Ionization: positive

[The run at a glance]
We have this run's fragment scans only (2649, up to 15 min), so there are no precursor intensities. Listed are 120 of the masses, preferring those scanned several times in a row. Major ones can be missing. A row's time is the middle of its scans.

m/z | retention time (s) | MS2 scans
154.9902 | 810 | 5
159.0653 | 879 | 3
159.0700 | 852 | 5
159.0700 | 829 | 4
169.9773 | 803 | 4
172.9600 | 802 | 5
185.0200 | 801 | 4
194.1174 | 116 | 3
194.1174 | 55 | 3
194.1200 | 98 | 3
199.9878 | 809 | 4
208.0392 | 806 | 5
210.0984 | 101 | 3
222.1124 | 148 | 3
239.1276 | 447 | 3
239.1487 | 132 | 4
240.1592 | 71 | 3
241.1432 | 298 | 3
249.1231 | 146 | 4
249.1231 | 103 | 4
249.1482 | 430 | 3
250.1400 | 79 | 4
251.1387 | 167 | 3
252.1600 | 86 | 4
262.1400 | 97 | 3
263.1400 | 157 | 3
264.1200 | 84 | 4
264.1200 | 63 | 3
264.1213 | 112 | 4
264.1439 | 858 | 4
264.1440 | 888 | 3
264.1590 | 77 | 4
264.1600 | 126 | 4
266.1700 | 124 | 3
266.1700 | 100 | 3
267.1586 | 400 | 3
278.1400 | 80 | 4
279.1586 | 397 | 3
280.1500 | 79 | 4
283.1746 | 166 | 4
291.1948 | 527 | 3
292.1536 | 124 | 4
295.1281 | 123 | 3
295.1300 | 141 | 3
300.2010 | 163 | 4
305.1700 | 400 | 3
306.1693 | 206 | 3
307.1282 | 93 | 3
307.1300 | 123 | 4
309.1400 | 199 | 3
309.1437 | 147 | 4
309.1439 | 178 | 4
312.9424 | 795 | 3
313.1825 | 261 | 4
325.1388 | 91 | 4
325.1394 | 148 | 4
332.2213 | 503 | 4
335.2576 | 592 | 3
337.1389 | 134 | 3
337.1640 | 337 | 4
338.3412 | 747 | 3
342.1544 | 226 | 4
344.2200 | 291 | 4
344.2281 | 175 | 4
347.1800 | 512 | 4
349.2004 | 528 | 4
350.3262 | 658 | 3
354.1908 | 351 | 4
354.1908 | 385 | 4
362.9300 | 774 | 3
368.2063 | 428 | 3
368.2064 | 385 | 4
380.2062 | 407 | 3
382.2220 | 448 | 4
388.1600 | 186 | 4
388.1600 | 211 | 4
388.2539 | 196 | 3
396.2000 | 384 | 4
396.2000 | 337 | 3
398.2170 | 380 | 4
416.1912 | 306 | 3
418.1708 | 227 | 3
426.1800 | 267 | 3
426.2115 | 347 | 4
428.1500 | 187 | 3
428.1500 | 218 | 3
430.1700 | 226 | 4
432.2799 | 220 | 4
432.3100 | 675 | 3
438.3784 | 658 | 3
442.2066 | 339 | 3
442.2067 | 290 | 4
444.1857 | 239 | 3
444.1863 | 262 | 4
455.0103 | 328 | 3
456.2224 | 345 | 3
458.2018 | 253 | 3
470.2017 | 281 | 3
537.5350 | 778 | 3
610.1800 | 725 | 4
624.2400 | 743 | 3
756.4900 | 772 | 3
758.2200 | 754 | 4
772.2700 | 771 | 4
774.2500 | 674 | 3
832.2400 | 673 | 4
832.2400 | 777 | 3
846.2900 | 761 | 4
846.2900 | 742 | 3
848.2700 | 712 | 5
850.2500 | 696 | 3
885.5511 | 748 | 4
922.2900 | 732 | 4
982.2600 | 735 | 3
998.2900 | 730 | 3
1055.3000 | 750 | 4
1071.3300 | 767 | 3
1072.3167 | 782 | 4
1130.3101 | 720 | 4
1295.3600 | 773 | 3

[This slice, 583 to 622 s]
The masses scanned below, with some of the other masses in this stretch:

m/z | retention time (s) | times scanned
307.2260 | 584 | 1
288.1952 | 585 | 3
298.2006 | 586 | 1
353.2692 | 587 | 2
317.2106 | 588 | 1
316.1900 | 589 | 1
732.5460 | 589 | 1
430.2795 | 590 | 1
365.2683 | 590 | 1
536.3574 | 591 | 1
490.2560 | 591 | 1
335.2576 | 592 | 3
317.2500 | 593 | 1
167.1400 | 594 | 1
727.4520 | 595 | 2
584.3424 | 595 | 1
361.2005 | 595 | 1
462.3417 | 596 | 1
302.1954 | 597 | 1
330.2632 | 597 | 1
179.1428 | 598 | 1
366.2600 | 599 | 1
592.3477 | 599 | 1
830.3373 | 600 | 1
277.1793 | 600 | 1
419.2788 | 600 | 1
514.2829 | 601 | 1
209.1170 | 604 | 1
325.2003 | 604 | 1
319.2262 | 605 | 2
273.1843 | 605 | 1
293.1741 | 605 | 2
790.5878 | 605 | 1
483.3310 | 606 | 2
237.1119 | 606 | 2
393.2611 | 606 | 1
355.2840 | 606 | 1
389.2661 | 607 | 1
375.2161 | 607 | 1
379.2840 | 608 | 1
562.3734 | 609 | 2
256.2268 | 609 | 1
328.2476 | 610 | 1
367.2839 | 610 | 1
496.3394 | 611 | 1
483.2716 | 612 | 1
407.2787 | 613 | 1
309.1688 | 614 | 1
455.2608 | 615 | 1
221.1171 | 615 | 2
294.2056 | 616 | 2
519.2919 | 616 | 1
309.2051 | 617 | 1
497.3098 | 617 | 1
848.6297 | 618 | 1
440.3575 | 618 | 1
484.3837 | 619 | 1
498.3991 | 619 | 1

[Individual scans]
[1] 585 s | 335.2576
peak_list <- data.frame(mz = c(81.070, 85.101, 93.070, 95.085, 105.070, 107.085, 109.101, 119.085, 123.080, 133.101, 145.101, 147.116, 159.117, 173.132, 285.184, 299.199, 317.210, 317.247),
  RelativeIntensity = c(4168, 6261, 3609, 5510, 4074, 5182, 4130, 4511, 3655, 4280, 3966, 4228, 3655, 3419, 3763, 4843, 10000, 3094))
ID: The ion is C21H35O3+. (p = 1.00).
Peaks:
  m/z 81.070 C6H9+
  m/z 85.101 C6H13+
  m/z 93.070 C7H9+
  m/z 95.085 C7H11+
  m/z 105.070 C8H9+
  m/z 107.085 C8H11+
  m/z 109.101 C8H13+
  m/z 119.085 C9H11+
  m/z 123.080 C8H11O+
  m/z 147.116 C11H15+
  m/z 159.117 C12H15+
  m/z 173.132 C13H17+
  m/z 317.247 C21H33O2+ (loss of H2O)

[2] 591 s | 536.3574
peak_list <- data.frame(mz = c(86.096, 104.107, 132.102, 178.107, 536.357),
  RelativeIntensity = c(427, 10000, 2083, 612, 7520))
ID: The ion is C30H50NO7+. This scan alone may not settle the call. (p = 0.97).
Peaks:
  m/z 86.096 C5H12N+
  m/z 104.107 C5H14NO+
  m/z 132.102 C6H14NO2+
  m/z 178.107 C7H16NO4+
  m/z 536.357 C30H50NO7+ precursor

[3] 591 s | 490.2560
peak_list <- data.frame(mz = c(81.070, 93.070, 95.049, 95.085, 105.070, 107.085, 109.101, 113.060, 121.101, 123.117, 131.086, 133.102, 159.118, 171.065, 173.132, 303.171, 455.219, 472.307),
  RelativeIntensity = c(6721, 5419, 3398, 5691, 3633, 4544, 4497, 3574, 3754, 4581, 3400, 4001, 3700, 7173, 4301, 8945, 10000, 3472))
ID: Neutral losses: H2O + NH3 to 455.219. Small ions: 173.132 C13H17+, 171.065 C8H11O4+, 123.117 C9H15+, 113.060 C6H9O2+, 109.101 C8H13+, 107.085 C8H11+, 105.070 C8H9+, 95.085 C7H11+, 95.049 C6H7O+, 93.070 C7H9+, 81.070 C6H9+.

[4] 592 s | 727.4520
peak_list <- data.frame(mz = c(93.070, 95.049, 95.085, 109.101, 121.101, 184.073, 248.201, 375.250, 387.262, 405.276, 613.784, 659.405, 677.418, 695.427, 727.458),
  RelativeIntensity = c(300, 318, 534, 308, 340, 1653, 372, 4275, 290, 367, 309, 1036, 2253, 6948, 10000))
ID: Neutral losses: CH4O to 695.427. Small ions: 95.085 C7H11+.

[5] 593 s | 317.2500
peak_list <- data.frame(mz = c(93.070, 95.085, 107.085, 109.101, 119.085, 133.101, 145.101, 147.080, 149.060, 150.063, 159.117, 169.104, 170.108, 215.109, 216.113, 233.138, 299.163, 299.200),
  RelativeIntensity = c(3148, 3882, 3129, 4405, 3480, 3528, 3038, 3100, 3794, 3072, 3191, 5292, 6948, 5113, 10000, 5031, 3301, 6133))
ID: Small ions: 109.101 C8H13+, 107.085 C8H11+, 95.085 C7H11+, 93.070 C7H9+.

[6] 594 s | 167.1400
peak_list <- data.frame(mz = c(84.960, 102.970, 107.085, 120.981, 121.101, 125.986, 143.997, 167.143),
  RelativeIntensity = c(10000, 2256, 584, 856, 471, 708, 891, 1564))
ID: Best ion formula, uncertain: C11H19O+. Some main peaks are unassigned, so the spectrum may be mixed.

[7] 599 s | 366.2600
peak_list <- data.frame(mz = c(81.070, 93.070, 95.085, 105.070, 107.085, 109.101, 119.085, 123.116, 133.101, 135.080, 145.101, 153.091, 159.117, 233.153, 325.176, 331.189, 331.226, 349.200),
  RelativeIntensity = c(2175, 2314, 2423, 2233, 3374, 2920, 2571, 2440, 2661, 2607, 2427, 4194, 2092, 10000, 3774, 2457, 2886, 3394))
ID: Small ions: 159.117 C12H15+, 153.091 C9H13O2+, 135.080 C9H11O+, 123.116 C9H15+, 119.085 C9H11+, 109.101 C8H13+, 107.085 C8H11+, 105.070 C8H9+, 95.085 C7H11+, 93.070 C7H9+, 81.070 C6H9+.

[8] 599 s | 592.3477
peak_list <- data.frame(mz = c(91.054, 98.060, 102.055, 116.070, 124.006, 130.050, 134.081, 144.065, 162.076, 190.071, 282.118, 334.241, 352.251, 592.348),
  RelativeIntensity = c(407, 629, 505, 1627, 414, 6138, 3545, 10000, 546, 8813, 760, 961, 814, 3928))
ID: Best ion formula, uncertain: C32H50NO9+. This scan alone may not settle the call. (p = 0.74).
Peaks:
  m/z 91.054 C7H7+
  m/z 98.060 C5H8NO+
  m/z 102.055 C4H8NO2+
  m/z 116.070 C5H10NO2+
  m/z 130.050 C5H8NO3+
  m/z 134.081 C5H12NO3+
  m/z 144.065 C6H10NO3+
  m/z 162.076 C6H12NO4+
  m/z 190.071 C7H12NO5+
  m/z 282.118 C10H20NO8+
  m/z 592.348 C32H50NO9+ precursor

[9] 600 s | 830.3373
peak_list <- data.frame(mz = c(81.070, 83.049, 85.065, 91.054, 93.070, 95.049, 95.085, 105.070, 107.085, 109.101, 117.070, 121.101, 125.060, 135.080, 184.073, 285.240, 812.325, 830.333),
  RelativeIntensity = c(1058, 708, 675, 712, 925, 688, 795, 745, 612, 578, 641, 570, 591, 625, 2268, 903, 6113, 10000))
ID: Neutral losses: H2O to 812.325. Small ions: 135.080 C9H11O+, 125.060 C7H9O2+, 117.070 C9H9+, 109.101 C8H13+, 105.070 C8H9+, 95.085 C7H11+, 95.049 C6H7O+, 93.070 C7H9+, 91.054 C7H7+, 85.065 C5H9O+, 83.049 C5H7O+, 81.070 C6H9+.

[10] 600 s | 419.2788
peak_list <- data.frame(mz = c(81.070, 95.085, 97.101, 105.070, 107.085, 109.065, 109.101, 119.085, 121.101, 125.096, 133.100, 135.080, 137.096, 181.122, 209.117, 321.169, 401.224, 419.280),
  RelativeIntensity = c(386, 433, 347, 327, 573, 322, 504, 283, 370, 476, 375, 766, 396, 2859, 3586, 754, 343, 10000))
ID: Likely smenopyrone, CCc1oc(C(C)C(O)C(C)C2=C(C)C(=O)C(C)C(C(C)CC)O2)c(C)c(=O)c1C or a close isomer (C25H38O5, [M+H]+). (p = 0.76). Likely class: Prenol lipids.
Peaks:
  m/z 81.070 C6H9+
  m/z 95.085 C7H11+
  m/z 97.101 C7H13+
  m/z 105.070 C8H9+
  m/z 107.085 C8H11+
  m/z 109.065 C7H9O+
  m/z 109.101 C8H13+
  m/z 119.085 C9H11+
  m/z 125.096 C8H13O+
  m/z 135.080 C9H11O+
  m/z 137.096 C9H13O+
  m/z 181.122 C11H17O2+
  m/z 209.117 C12H17O3+
  m/z 321.169 C18H25O5+ (loss of C7H14)
  m/z 419.280 C25H39O5+ precursor
Structure candidates for C25H38O5 [M+H]+, most likely first:
  smenopyrone, CCc1oc(C(C)C(O)C(C)C2=C(C)C(=O)C(C)C(C(C)CC)O2)c(C)c(=O)c1C 0.39
  something else 0.61

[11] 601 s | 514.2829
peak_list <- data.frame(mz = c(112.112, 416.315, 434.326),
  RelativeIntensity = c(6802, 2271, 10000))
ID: Formula candidates: C26H44NO7S+, score 0.88. Under C26H44NO7S+: peaks explained: 434.326 C26H44NO4+, 416.315 C26H42NO3+, 112.112 C7H14N+. Neutral losses: SO3 to 434.326.

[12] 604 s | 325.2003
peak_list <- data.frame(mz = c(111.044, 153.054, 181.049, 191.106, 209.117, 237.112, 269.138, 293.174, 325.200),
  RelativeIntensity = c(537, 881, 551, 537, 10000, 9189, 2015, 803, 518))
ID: C18H29O5+; most likely C18H28O5 as [M+H]+. No structure assigned. (p = 0.84).
Peaks:
  m/z 111.044 C6H7O2+
  m/z 153.054 C8H9O3+
  m/z 181.049 C9H9O4+
  m/z 191.106 C12H15O2+
  m/z 209.117 C12H17O3+
  m/z 237.112 C13H17O4+ (loss of C5H12O)
  m/z 269.138 C14H21O5+ (loss of C4H8)
  m/z 293.174 C17H25O4+ (loss of CH4O)
  m/z 325.200 C18H29O5+ precursor

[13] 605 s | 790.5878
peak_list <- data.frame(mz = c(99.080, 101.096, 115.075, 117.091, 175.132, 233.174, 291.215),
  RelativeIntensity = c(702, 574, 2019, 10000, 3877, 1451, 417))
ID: [M+NH4]+ of C39H80O14, probably CC(O)COC(C)COC(C)COC(C)COC(C)COC(C)COC(C)COC(C)COC(C)COC(C)COC(C)COC(C)COC(C)CO. (p = 0.76). Likely class: Organooxygen compounds.
Peaks:
  m/z 99.080 C6H11O+
  m/z 101.096 C6H13O+
  m/z 115.075 C6H11O2+
  m/z 117.091 C6H13O2+
  m/z 175.132 C9H19O3+
  m/z 233.174 C12H25O4+
Structure candidates for C39H80O14 [M+NH4]+, most likely first:
  CC(O)COC(C)COC(C)COC(C)COC(C)COC(C)COC(C)COC(C)COC(C)COC(C)COC(C)COC(C)COC(C)CO 0.76
  something else 0.24

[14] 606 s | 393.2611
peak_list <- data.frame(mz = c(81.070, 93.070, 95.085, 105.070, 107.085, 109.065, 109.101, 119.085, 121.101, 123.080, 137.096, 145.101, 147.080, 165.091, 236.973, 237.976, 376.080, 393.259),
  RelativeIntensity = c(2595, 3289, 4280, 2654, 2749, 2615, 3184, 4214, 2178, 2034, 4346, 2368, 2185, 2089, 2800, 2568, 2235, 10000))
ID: Small ions: 137.096 C9H13O+, 123.080 C8H11O+, 119.085 C9H11+, 109.101 C8H13+, 109.065 C7H9O+, 107.085 C8H11+, 105.070 C8H9+, 95.085 C7H11+, 93.070 C7H9+, 81.070 C6H9+.

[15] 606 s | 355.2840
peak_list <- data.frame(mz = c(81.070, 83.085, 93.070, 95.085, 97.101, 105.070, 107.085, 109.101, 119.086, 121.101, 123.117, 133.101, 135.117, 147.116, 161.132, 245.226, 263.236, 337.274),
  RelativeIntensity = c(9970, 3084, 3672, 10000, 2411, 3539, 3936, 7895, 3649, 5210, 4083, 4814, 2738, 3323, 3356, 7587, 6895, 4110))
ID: C21H39O4+; most likely C21H38O4 as [M+H]+. No structure assigned. (p = 0.93).
Peaks:
  m/z 81.070 C6H9+
  m/z 83.085 C6H11+
  m/z 93.070 C7H9+
  m/z 95.085 C7H11+
  m/z 97.101 C7H13+
  m/z 105.070 C8H9+
  m/z 107.085 C8H11+
  m/z 109.101 C8H13+
  m/z 119.086 C9H11+
  m/z 123.117 C9H15+
  m/z 135.117 C10H15+
  m/z 147.116 C11H15+
  m/z 161.132 C12H17+
  m/z 245.226 C18H29+
  m/z 263.236 C18H31O+ (loss of C3H8O3)
  m/z 337.274 C21H37O3+ (loss of H2O)

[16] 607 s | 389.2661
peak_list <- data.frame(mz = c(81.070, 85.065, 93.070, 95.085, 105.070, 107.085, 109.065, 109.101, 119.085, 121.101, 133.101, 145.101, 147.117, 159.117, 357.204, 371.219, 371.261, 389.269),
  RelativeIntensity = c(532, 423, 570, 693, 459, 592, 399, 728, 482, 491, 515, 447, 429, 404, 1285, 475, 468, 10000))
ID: Small ions: 119.085 C9H11+, 109.101 C8H13+, 109.065 C7H9O+, 107.085 C8H11+, 105.070 C8H9+, 95.085 C7H11+, 93.070 C7H9+, 85.065 C5H9O+, 81.070 C6H9+.

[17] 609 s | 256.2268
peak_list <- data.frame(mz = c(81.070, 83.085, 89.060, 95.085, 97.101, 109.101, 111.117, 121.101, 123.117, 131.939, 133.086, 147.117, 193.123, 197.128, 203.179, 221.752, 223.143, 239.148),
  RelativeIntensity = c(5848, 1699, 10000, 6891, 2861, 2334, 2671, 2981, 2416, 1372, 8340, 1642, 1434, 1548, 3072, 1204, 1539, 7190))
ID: C15H30NO2+; most likely C15H26O2 as [M+NH4]+. No structure assigned. (p = 0.79).
Peaks:
  m/z 81.070 C6H9+
  m/z 83.085 C6H11+
  m/z 95.085 C7H11+
  m/z 97.101 C7H13+
  m/z 109.101 C8H13+
  m/z 111.117 C8H15+
  m/z 123.117 C9H15+
  m/z 203.179 C15H23+ (loss of 2 H2O + NH3)

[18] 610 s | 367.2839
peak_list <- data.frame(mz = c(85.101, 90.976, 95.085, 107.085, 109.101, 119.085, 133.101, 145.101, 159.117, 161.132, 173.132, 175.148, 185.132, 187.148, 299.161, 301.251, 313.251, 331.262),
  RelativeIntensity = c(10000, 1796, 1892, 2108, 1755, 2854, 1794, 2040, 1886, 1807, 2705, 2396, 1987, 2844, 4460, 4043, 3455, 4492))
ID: C22H39O4+; most likely C22H38O4 as [M+H]+. No structure assigned. (p = 0.74).
Peaks:
  m/z 85.101 C6H13+
  m/z 95.085 C7H11+
  m/z 107.085 C8H11+
  m/z 109.101 C8H13+
  m/z 119.085 C9H11+
  m/z 159.117 C12H15+
  m/z 161.132 C12H17+
  m/z 173.132 C13H17+
  m/z 175.148 C13H19+
  m/z 185.132 C14H17+
  m/z 187.148 C14H19+
  m/z 301.251 C21H33O+
  m/z 313.251 C22H33O+ (loss of 3 H2O)
  m/z 331.262 C22H35O2+ (loss of 2 H2O)

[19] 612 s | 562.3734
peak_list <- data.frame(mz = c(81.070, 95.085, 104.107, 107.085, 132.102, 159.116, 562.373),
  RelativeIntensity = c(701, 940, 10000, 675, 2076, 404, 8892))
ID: [M+H]+ of C32H51NO7; a weak lead is LDGCC 22:6, CCC=CCC=CCC=CCC=CCC=CCC=CCCC(=O)OCC(O)COC(OCC[N+](C)(C)C)C(=O)[O-] or something close to it. (p = 0.64).
Peaks:
  m/z 81.070 C6H9+
  m/z 95.085 C7H11+
  m/z 104.107 C5H14NO+
  m/z 107.085 C8H11+
  m/z 132.102 C6H14NO2+
  m/z 159.116 C12H15+
  m/z 562.373 C32H52NO7+ precursor

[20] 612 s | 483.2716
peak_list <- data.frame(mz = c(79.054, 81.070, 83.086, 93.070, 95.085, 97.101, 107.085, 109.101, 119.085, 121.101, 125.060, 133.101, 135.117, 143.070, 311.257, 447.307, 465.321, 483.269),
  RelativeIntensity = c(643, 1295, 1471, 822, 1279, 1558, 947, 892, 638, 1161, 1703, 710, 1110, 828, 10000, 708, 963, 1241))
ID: Probably LPG 16:1, C22H43O9P, as [M+H]+. This scan alone may not settle the call. (p = 0.84).
Peaks:
  m/z 79.054 C6H7+
  m/z 81.070 C6H9+
  m/z 83.086 C6H11+
  m/z 93.070 C7H9+
  m/z 95.085 C7H11+
  m/z 97.101 C7H13+
  m/z 107.085 C8H11+
  m/z 109.101 C8H13+
  m/z 119.085 C9H11+
  m/z 125.060 C7H9O2+
  m/z 135.117 C10H15+
  m/z 143.070 C7H11O3+
  m/z 311.257 C19H35O3+
  m/z 483.269 C22H44O9P+ precursor

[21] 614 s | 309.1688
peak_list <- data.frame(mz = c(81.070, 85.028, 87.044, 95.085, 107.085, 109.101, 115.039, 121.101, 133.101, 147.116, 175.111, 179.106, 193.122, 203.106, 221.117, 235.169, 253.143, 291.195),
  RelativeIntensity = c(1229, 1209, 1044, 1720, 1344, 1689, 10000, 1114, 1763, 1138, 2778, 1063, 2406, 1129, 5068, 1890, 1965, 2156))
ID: Formula candidates: C17H25O5+, score 0.53. Under C17H25O5+: peaks explained: 253.143 C14H21O4+, 235.169 C15H23O2+, 221.117 C13H17O3+, 203.106 C13H15O2+, 193.122 C12H17O2+, 179.106 C11H15O2+, 175.111 C12H15O+, 147.116 C11H15+, 115.039 C5H7O3+, 109.101 C8H13+, 107.085 C8H11+, 95.085 C7H11+, 87.044 C4H7O2+, 85.028 C4H5O2+, 81.070 C6H9+. Neutral losses: C2H2O3 to 235.169, C6H10O5 to 147.116.

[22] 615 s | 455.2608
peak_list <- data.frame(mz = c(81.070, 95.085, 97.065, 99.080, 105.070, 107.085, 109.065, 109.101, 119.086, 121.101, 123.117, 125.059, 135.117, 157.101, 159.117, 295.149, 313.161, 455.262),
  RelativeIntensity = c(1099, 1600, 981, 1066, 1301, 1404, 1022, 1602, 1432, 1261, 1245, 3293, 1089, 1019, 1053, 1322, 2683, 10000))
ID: Small ions: 159.117 C12H15+, 157.101 C12H13+, 135.117 C10H15+, 125.059 C7H9O2+, 123.117 C9H15+, 119.086 C9H11+, 109.101 C8H13+, 109.065 C7H9O+, 107.085 C8H11+, 105.070 C8H9+, 99.080 C6H11O+, 97.065 C6H9O+, 95.085 C7H11+, 81.070 C6H9+.

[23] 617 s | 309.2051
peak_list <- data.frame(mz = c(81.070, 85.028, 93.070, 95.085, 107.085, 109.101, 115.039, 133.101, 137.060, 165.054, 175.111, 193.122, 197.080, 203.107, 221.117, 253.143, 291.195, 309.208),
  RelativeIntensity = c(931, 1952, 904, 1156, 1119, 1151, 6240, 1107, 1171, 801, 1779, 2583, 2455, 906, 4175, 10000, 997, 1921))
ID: C18H29O4+; most likely C18H28O4 as [M+H]+. No structure assigned. (p = 0.86).
Peaks:
  m/z 81.070 C6H9+
  m/z 85.028 C4H5O2+
  m/z 93.070 C7H9+
  m/z 95.085 C7H11+
  m/z 107.085 C8H11+
  m/z 109.101 C8H13+
  m/z 115.039 C5H7O3+
  m/z 137.060 C8H9O2+
  m/z 165.054 C9H9O3+
  m/z 175.111 C12H15O+
  m/z 193.122 C12H17O2+
  m/z 197.080 C10H13O4+
  m/z 221.117 C13H17O3+ (loss of C5H12O)
  m/z 253.143 C14H21O4+ (loss of C4H8)
  m/z 291.195 C18H27O3+ (loss of H2O)
  m/z 309.208 C18H29O4+ precursor

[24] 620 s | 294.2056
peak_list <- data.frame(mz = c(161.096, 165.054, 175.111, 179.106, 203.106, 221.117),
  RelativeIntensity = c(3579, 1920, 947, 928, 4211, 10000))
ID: The ion is C17H28NO3+. (p = 1.00). Likely class: Benzene and substituted derivatives.
Peaks:
  m/z 161.096 C11H13O+
  m/z 165.054 C9H9O3+
  m/z 175.111 C12H15O+
  m/z 179.106 C11H15O2+
  m/z 221.117 C13H17O3+ (loss of C4H11N)

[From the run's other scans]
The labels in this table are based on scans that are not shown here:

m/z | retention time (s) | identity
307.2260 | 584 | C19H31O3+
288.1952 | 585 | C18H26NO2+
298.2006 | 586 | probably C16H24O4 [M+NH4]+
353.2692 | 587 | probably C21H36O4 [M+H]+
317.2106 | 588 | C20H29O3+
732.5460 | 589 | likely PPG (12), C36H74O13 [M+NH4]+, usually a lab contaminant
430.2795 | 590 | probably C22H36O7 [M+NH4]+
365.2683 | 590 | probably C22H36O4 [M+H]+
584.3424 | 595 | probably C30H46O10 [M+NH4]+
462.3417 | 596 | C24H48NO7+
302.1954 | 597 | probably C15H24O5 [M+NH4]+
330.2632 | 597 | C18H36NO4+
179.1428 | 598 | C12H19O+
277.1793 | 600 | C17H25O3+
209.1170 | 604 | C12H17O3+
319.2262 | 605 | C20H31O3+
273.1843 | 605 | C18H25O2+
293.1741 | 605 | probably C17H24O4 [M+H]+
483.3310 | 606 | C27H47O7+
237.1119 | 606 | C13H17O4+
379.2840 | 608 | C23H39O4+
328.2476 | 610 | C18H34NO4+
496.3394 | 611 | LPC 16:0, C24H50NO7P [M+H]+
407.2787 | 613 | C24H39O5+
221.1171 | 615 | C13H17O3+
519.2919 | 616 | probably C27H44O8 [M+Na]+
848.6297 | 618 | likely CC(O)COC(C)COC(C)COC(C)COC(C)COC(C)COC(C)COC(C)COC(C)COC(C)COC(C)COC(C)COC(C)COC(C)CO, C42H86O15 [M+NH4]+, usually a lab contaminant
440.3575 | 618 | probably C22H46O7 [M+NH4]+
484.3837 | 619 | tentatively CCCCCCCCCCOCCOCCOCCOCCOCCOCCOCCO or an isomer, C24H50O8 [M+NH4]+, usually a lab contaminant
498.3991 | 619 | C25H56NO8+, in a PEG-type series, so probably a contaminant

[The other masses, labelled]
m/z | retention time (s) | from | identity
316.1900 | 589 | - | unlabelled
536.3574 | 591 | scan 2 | probably C30H50NO7+
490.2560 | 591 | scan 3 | unlabelled
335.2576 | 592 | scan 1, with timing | probably [M+H-H2O]+ of the molecule that gives 353.2692 (C21H36O4)
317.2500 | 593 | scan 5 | unlabelled
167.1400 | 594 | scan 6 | tentatively C11H19O+ (the spectrum may be mixed)
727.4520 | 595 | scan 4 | unlabelled
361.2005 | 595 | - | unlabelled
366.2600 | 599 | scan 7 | unlabelled
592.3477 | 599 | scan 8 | tentatively C32H50NO9+
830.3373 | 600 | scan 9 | unlabelled
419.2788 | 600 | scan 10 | likely smenopyrone or an isomer, C25H38O5 [M+H]+
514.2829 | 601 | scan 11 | unlabelled
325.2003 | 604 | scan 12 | probably C18H28O5 [M+H]+
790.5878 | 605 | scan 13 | likely CC(O)COC(C)COC(C)COC(C)COC(C)COC(C)COC(C)COC(C)COC(C)COC(C)COC(C)COC(C)COC(C)CO, C39H80O14 [M+NH4]+, usually a lab contaminant
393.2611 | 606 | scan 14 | unlabelled
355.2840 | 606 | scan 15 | probably C21H38O4 [M+H]+
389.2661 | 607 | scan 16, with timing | probably [M+Na]+ of the molecule that gives 367.2839 (C22H38O4)
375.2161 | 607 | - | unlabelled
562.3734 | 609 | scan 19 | tentatively LDGCC 22:6 or an isomer, C32H51NO7 [M+H]+
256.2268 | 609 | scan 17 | probably C15H26O2 [M+NH4]+
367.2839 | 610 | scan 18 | probably C22H38O4 [M+H]+
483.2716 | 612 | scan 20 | likely LPG 16:1, C22H43O9P [M+H]+
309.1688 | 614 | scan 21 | unlabelled
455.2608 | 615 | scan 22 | unlabelled
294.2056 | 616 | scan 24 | C17H28NO3+
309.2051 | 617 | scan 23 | probably C18H28O4 [M+H]+
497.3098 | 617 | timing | probably [M+H]+ of the molecule that gives 519.2919 (C27H44O8)

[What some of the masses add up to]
- At 587 s, 2 masses probably come from one molecule, C21H36O4: 353.2692 [M+H]+ and 335.2576 [M+H-H2O]+.
- At 610 s, 2 masses probably come from one molecule, C22H38O4: 367.2839 [M+H]+ and 389.2661 [M+Na]+.
- At 616 s, 2 masses probably come from one molecule, C27H44O8: 519.2919 [M+Na]+ and 497.3098 [M+H]+.